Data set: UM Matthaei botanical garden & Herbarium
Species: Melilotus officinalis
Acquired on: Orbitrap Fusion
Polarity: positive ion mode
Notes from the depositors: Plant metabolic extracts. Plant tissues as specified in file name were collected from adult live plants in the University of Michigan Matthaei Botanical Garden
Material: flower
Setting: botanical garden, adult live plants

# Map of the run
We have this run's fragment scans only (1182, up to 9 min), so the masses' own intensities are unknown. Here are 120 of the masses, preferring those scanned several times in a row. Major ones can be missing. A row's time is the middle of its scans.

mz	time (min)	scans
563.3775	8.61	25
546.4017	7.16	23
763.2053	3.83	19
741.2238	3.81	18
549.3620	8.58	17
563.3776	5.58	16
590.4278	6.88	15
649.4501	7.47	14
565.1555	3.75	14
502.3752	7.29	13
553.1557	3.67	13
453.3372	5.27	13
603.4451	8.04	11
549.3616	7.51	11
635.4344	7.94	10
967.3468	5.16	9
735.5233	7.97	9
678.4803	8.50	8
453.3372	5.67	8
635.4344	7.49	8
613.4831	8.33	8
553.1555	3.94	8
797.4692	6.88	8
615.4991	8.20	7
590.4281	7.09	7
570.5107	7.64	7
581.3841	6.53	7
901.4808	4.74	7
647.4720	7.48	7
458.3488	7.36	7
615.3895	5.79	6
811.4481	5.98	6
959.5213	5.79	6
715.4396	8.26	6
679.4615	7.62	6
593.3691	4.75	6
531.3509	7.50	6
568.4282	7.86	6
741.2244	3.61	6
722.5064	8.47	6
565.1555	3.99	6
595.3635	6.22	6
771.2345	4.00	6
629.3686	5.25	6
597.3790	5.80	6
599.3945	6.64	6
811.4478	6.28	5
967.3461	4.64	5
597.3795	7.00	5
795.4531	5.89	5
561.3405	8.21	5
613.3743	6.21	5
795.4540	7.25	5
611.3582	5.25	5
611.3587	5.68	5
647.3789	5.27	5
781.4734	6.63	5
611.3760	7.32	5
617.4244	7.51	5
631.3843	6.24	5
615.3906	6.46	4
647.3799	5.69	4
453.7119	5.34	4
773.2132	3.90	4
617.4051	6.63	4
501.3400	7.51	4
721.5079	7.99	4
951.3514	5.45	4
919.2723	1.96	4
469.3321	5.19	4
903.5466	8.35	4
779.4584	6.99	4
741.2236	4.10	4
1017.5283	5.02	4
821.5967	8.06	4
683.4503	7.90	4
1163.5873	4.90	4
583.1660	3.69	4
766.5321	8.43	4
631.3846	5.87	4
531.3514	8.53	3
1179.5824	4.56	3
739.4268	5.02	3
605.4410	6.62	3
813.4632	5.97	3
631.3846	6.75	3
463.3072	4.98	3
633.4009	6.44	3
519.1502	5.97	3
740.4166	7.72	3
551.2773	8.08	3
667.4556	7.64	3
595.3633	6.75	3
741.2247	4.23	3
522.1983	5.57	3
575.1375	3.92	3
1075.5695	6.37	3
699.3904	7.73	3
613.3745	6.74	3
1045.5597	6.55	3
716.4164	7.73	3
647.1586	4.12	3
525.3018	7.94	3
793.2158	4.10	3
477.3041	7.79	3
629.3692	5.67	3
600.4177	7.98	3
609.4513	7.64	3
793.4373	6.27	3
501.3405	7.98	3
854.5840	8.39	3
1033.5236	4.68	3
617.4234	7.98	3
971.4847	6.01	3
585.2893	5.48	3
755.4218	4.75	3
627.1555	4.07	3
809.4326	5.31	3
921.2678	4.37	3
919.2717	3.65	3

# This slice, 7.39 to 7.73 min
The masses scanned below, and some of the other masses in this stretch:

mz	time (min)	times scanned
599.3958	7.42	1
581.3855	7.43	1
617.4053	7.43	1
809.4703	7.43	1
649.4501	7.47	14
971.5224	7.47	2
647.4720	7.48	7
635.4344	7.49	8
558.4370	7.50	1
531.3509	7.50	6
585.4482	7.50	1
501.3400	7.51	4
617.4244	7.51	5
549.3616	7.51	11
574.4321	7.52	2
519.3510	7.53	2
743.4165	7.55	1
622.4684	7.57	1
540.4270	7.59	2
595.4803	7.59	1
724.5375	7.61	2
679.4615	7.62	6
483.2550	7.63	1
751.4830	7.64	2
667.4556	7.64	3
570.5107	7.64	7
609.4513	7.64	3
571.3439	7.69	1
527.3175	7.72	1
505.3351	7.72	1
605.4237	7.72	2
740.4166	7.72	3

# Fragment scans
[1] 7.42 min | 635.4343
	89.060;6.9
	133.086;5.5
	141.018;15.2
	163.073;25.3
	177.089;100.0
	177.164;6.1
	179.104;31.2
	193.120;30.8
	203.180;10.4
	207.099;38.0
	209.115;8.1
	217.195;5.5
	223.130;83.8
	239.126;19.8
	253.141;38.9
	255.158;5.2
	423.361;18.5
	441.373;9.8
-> Low-mass fragments fit 133.086 C6H13O3+, 89.060 C4H9O2+.

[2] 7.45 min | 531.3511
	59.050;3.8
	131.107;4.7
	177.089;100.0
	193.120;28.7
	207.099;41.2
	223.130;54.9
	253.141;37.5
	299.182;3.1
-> Candidate ion formulas, none certain: C26H52NaO9+, score 0.20.

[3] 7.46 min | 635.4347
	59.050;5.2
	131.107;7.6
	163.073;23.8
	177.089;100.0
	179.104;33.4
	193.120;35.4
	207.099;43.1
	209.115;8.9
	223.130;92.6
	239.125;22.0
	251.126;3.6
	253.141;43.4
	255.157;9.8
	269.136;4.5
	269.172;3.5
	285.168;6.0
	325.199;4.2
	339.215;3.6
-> Low-mass fragments fit 131.107 C7H15O2+, 59.050 C3H7O+.

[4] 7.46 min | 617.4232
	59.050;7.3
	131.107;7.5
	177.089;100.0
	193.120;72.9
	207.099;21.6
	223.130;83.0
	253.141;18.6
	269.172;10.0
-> Low-mass fragments fit 131.107 C7H15O2+.

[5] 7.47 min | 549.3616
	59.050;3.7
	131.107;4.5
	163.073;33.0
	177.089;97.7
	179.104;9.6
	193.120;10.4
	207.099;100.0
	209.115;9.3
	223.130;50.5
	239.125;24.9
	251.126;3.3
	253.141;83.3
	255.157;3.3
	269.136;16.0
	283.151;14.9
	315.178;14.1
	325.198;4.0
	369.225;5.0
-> Candidate ion formulas, none certain: C26H54NaO10+, score 0.09.

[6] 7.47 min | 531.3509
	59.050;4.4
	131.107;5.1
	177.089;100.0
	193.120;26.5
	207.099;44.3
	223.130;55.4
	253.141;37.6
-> Low-mass fragments fit 131.107 C7H15O2+. Candidate ion formulas, none certain: C26H52NaO9+, score 0.28.

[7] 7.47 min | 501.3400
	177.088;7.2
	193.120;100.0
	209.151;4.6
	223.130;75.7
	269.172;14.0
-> Candidate ion formulas, none certain: C25H50NaO8+, score 0.23.

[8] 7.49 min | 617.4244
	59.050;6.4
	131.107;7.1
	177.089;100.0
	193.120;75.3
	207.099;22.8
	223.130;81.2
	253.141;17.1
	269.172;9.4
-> Low-mass fragments fit 131.107 C7H15O2+, 59.050 C3H7O+.

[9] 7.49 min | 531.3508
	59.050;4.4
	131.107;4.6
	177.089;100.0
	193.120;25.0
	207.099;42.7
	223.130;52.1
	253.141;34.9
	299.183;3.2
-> Candidate ion formulas, none certain: C26H52NaO9+, score 0.29.

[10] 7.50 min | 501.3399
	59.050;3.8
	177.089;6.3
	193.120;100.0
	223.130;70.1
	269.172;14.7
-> Candidate ion formulas, none certain: C25H50NaO8+, score 0.26.

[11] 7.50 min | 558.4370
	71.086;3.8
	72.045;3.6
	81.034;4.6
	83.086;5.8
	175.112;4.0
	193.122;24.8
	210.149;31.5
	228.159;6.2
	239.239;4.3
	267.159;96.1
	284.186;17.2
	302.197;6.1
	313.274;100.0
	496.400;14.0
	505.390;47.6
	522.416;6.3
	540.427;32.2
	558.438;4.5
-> Ion formula probably C31H60NO7+. Estimated probability 0.84.
Annotated peaks:
- 558.438 precursor
- 540.427 C31H58NO6+ (loss of H2O)
- 522.416 C31H56NO5+ (loss of 2 H2O)
- 505.390 C31H53O5+ (loss of 2 H2O + NH3)
- 496.400 C29H54NO5+ (loss of C2H6O2)
- 313.274 C19H37O3+
- 302.197 C15H28NO5+
- 284.186 C15H26NO4+
- 267.159 C15H23O4+
- 228.159 C12H22NO3+
- 210.149 C12H20NO2+
- 193.122 C12H17O2+
- 83.086 C6H11+
- 81.034 C5H5O+

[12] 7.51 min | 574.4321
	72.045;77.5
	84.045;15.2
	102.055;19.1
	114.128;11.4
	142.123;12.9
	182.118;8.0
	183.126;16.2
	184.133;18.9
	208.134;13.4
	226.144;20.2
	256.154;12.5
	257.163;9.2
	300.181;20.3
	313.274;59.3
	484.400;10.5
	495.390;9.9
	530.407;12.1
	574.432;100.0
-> Ion formula probably C31H60NO8+. This spectrum alone may not be enough to confirm it. Estimated probability 0.61.
Annotated peaks:
- 574.432 precursor
- 530.407 C29H56NO7+ (loss of C2H4O)
- 495.390 C26H55O8+ (loss of C5H5N)
- 484.400 C28H54NO5+ (loss of C3H6O3)
- 313.274 C19H37O3+
- 300.181 C15H26NO5+
- 256.154 C13H22NO4+
- 226.144 C12H20NO3+
- 208.134 C12H18NO2+
- 184.133 C10H18NO2+
- 182.118 C10H16NO2+

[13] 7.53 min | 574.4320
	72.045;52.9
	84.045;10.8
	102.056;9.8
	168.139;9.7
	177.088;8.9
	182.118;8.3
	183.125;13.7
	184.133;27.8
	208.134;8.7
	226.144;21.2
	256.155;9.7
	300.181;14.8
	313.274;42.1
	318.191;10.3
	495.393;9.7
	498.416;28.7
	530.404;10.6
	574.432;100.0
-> Candidate ion formulas, none certain: C31H60NO8+, score 0.89. The first would be C31H59NO8 as [M+H]+. Assuming C31H60NO8+: assigned product ions: 530.404 C29H56NO7+, 498.416 C29H56NO5+, 318.191 C15H28NO6+, 313.274 C19H37O3+, 300.181 C15H26NO5+, 256.155 C13H22NO4+, 226.144 C12H20NO3+, 208.134 C12H18NO2+, 184.133 C10H18NO2+, 182.118 C10H16NO2+, 168.139 C10H18NO+, 102.056 C4H8NO2+, 84.045 C4H6NO+, 72.045 C3H6NO+.

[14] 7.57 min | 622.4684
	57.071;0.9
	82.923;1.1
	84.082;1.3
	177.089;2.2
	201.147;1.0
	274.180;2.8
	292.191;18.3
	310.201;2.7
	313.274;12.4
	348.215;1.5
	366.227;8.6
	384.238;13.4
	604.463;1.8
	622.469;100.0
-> Candidate ion formulas, none certain: C36H64NO7+, score 0.83. Assuming C36H64NO7+: fragment formulas: 384.238 C20H34NO6+, 366.227 C20H32NO5+, 313.274 C19H37O3+, 310.201 C17H28NO4+, 292.191 C17H26NO3+, 274.180 C17H24NO2+, 84.082 C5H10N+, 57.071 C4H9+.

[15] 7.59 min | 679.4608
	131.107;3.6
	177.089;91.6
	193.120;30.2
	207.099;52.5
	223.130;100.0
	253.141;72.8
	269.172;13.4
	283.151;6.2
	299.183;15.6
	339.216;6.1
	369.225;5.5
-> Tentatively PPG (11), CC(O)COC(C)COC(C)COC(C)COC(C)COC(C)COC(C)COC(C)COC(C)COC(C)COC(C)CO (C33H68O12, [M+Na]+). Another ion of the same compound would help confirm this. Estimated probability 0.63.
Annotated peaks:
- 299.183 C14H28NaO5+
- 269.172 C13H26NaO4+

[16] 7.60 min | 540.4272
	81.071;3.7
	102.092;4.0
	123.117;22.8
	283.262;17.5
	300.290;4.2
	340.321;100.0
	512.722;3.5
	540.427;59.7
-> C31H58NO6+; most likely C31H57NO6 as [M+H]+. No structure assigned. Estimated probability 0.79. Likely class: Fatty Acyls.
Annotated peaks:
- 540.427 precursor
- 340.321 C21H42NO2+
- 300.290 C18H38NO2+
- 283.262 C18H35O2+
- 123.117 C9H15+
- 102.092 C5H12NO+
Ranked candidates for C31H57NO6 [M+H]+:
- CCCCCCCCCCCCCCCC(=O)OCCN1C(C)(C)CC(OC(=O)CCC(=O)O)CC1(C)C (in silico): 23%
- something else: 77%

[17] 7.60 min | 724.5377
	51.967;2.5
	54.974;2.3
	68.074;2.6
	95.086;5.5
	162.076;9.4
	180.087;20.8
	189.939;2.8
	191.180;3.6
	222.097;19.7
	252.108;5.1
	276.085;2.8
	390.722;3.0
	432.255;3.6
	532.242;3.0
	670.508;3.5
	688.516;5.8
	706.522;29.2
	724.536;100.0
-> C41H74NO9+; most likely C41H73NO9 as [M+H]+. No structure assigned. Estimated probability 0.92.
Annotated peaks:
- 724.536 precursor
- 706.522 C41H72NO8+ (loss of H2O)
- 688.516 C41H70NO7+ (loss of 2 H2O)
- 670.508 C41H68NO6+ (loss of 3 H2O)
- 252.108 C9H18NO7+
- 222.097 C8H16NO6+
- 191.180 C14H23+
- 180.087 C6H14NO5+
- 162.076 C6H12NO4+
- 95.086 C7H11+
Ranked candidates for C41H73NO9 [M+H]+:
- Bacteriohopanepentol ether, CC(CC(O)C(O)C(O)C(O)COC1C(N)C(O)C(O)C1(O)CO)C1CCC2(C)C1CCC1(C)C2CCC2C3(C)CCCC(C)(C)C3CCC21C: 24%
- something else: 76%

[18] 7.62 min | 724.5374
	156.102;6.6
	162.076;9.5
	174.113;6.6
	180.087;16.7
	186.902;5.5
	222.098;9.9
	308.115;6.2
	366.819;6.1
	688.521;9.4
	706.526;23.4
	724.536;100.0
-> C41H74NO9+; most likely C41H73NO9 as [M+H]+. No structure assigned. Estimated probability 0.86.
Annotated peaks:
- 724.536 precursor
- 706.526 C41H72NO8+ (loss of H2O)
- 222.098 C8H16NO6+
- 180.087 C6H14NO5+
- 174.113 C8H16NO3+
- 162.076 C6H12NO4+
- 156.102 C8H14NO2+
Ranked candidates for C41H73NO9 [M+H]+:
- Bacteriohopanepentol ether, CC(CC(O)C(O)C(O)C(O)COC1C(N)C(O)C(O)C1(O)CO)C1CCC2(C)C1CCC1(C)C2CCC2C3(C)CCCC(C)(C)C3CCC21C: 15%
- CC(CCC(O)C(O)C(O)COC1C(N)C(O)C(O)C1(O)CO)C1CCC2(C)C1CCC1(C)C2CCC2C3(CO)CCCC(C)(C)C3CCC21C (in silico): 13%
- CC1(C)CCCC2(C)C1CCC1(C)C2CCC2C3(C)CCC(C(CO)CCC(O)C(O)C(O)COC4C(N)C(O)C(O)C4(O)CO)C3CCC21C (in silico): 3%
- something else: 69%

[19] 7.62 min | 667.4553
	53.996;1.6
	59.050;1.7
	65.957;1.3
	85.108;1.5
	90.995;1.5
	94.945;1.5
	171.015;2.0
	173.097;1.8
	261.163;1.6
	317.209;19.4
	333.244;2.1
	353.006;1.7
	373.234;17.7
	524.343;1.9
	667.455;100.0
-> C39H64NaO7+; most likely C39H64O7 as [M+Na]+. No structure assigned. Estimated probability 0.95.
Annotated peaks:
- 667.455 precursor
- 373.234 C21H34NaO4+
- 333.244 C21H33O3+
- 317.209 C18H30NaO3+
- 261.163 C20H21+
- 59.050 C3H7O+
Ranked candidates for C39H64O7 [M+Na]+:
- DG(9D3/9D3/0:0), CCCc1oc(CCCCCCCCC(=O)OCC(CO)OC(=O)CCCCCCCCc2oc(CCC)c(C)c2C)c(C)c1C: 48%
- CCCCCCc1ccc(CCCCCCCC(=O)OCC(O)COC(=O)CCCCCCCc2ccc(CCCCCC)o2)o1: 4%
- something else: 48%

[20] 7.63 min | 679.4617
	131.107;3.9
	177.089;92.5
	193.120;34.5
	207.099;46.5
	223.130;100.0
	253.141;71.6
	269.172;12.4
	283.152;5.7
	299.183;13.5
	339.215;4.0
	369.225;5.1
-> Tentatively PPG (11), CC(O)COC(C)COC(C)COC(C)COC(C)COC(C)COC(C)COC(C)COC(C)COC(C)COC(C)CO (C33H68O12, [M+Na]+). Another ion of the same compound would help confirm this. Estimated probability 0.62.
Annotated peaks:
- 299.183 C14H28NaO5+
- 269.172 C13H26NaO4+

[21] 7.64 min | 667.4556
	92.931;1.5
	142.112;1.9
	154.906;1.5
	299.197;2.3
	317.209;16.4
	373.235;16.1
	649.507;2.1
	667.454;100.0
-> C39H64NaO7+; most likely C39H64O7 as [M+Na]+. No structure assigned. Estimated probability 0.97.
Annotated peaks:
- 667.454 precursor
- 373.235 C21H34NaO4+
- 317.209 C18H30NaO3+
- 299.197 C18H28NaO2+
Ranked candidates for C39H64O7 [M+Na]+:
- DG(9D3/9D3/0:0), CCCc1oc(CCCCCCCCC(=O)OCC(CO)OC(=O)CCCCCCCCc2oc(CCC)c(C)c2C)c(C)c1C: 48%
- CCCCCCc1ccc(CCCCCCCC(=O)OCC(O)COC(=O)CCCCCCCc2ccc(CCCCCC)o2)o1: 4%
- something else: 48%

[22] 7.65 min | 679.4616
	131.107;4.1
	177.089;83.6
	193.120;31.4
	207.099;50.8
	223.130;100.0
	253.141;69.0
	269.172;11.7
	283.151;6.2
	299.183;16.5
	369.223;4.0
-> Likely PPG (11), CC(O)COC(C)COC(C)COC(C)COC(C)COC(C)COC(C)COC(C)COC(C)COC(C)COC(C)CO (C33H68O12, [M+Na]+). Another ion of the same compound would help confirm this. Estimated probability 0.71.
Annotated peaks:
- 299.183 C14H28NaO5+
- 269.172 C13H26NaO4+
- 131.107 C7H15O2+

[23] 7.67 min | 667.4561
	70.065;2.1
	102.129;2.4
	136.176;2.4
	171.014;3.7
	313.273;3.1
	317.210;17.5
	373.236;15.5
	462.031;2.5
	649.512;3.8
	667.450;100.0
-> Low-mass fragments fit 102.129 C6H16N+, 70.065 C4H8N+.

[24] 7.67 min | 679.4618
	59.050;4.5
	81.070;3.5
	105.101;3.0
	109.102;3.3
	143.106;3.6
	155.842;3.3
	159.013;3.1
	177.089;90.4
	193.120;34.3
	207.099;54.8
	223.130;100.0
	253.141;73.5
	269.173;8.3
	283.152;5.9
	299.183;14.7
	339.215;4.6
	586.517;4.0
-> Tentatively PPG (11), CC(O)COC(C)COC(C)COC(C)COC(C)COC(C)COC(C)COC(C)COC(C)COC(C)COC(C)CO (C33H68O12, [M+Na]+). Another ion of the same compound would help confirm this. Estimated probability 0.59.
Annotated peaks:
- 299.183 C14H28NaO5+
- 269.173 C13H26NaO4+
- 59.050 C3H7O+

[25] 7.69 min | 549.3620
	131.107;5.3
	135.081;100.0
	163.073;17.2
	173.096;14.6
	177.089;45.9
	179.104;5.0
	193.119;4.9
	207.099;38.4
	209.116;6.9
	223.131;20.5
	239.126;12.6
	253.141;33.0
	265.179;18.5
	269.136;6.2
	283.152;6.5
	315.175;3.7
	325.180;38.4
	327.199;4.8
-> Low-mass fragments fit 135.081 C9H11O+, 131.107 C7H15O2+.

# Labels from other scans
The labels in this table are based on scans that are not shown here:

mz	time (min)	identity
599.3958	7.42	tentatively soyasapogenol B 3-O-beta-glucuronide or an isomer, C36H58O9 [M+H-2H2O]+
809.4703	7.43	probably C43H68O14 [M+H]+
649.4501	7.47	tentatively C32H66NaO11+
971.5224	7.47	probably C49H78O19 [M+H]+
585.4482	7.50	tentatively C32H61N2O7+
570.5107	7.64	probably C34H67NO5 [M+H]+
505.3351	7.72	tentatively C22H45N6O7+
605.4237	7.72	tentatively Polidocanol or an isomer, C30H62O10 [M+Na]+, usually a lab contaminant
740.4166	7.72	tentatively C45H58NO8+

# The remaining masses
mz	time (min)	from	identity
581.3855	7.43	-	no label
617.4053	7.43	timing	probably [M+H-H2O]+ of the molecule that gives 599.3958 (tentatively soyasapogenol B 3-O-beta-glucuronide or an isomer)
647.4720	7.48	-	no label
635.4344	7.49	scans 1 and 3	no label
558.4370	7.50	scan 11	tentatively C31H60NO7+
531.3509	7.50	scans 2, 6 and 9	no label
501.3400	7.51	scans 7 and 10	no label
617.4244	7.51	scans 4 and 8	no label
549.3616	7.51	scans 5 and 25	no label
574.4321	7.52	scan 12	tentatively C31H60NO8+
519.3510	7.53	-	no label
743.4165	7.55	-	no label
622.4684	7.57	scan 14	no label
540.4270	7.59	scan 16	probably C31H57NO6 [M+H]+
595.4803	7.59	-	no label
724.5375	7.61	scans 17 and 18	probably C41H73NO9 [M+H]+
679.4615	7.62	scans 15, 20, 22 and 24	likely PPG (11), C33H68O12 [M+Na]+, usually a lab contaminant
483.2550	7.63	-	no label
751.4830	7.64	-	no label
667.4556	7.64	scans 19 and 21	probably C39H64O7 [M+Na]+
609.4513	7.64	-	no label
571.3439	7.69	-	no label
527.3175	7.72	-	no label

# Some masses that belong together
- At 7.42 min, 2 masses probably come from one molecule, tentatively soyasapogenol B 3-O-beta-glucuronide or an isomer (C36H58O9): 599.3958 [M+H-2H2O]+ and 617.4053 [M+H-H2O]+.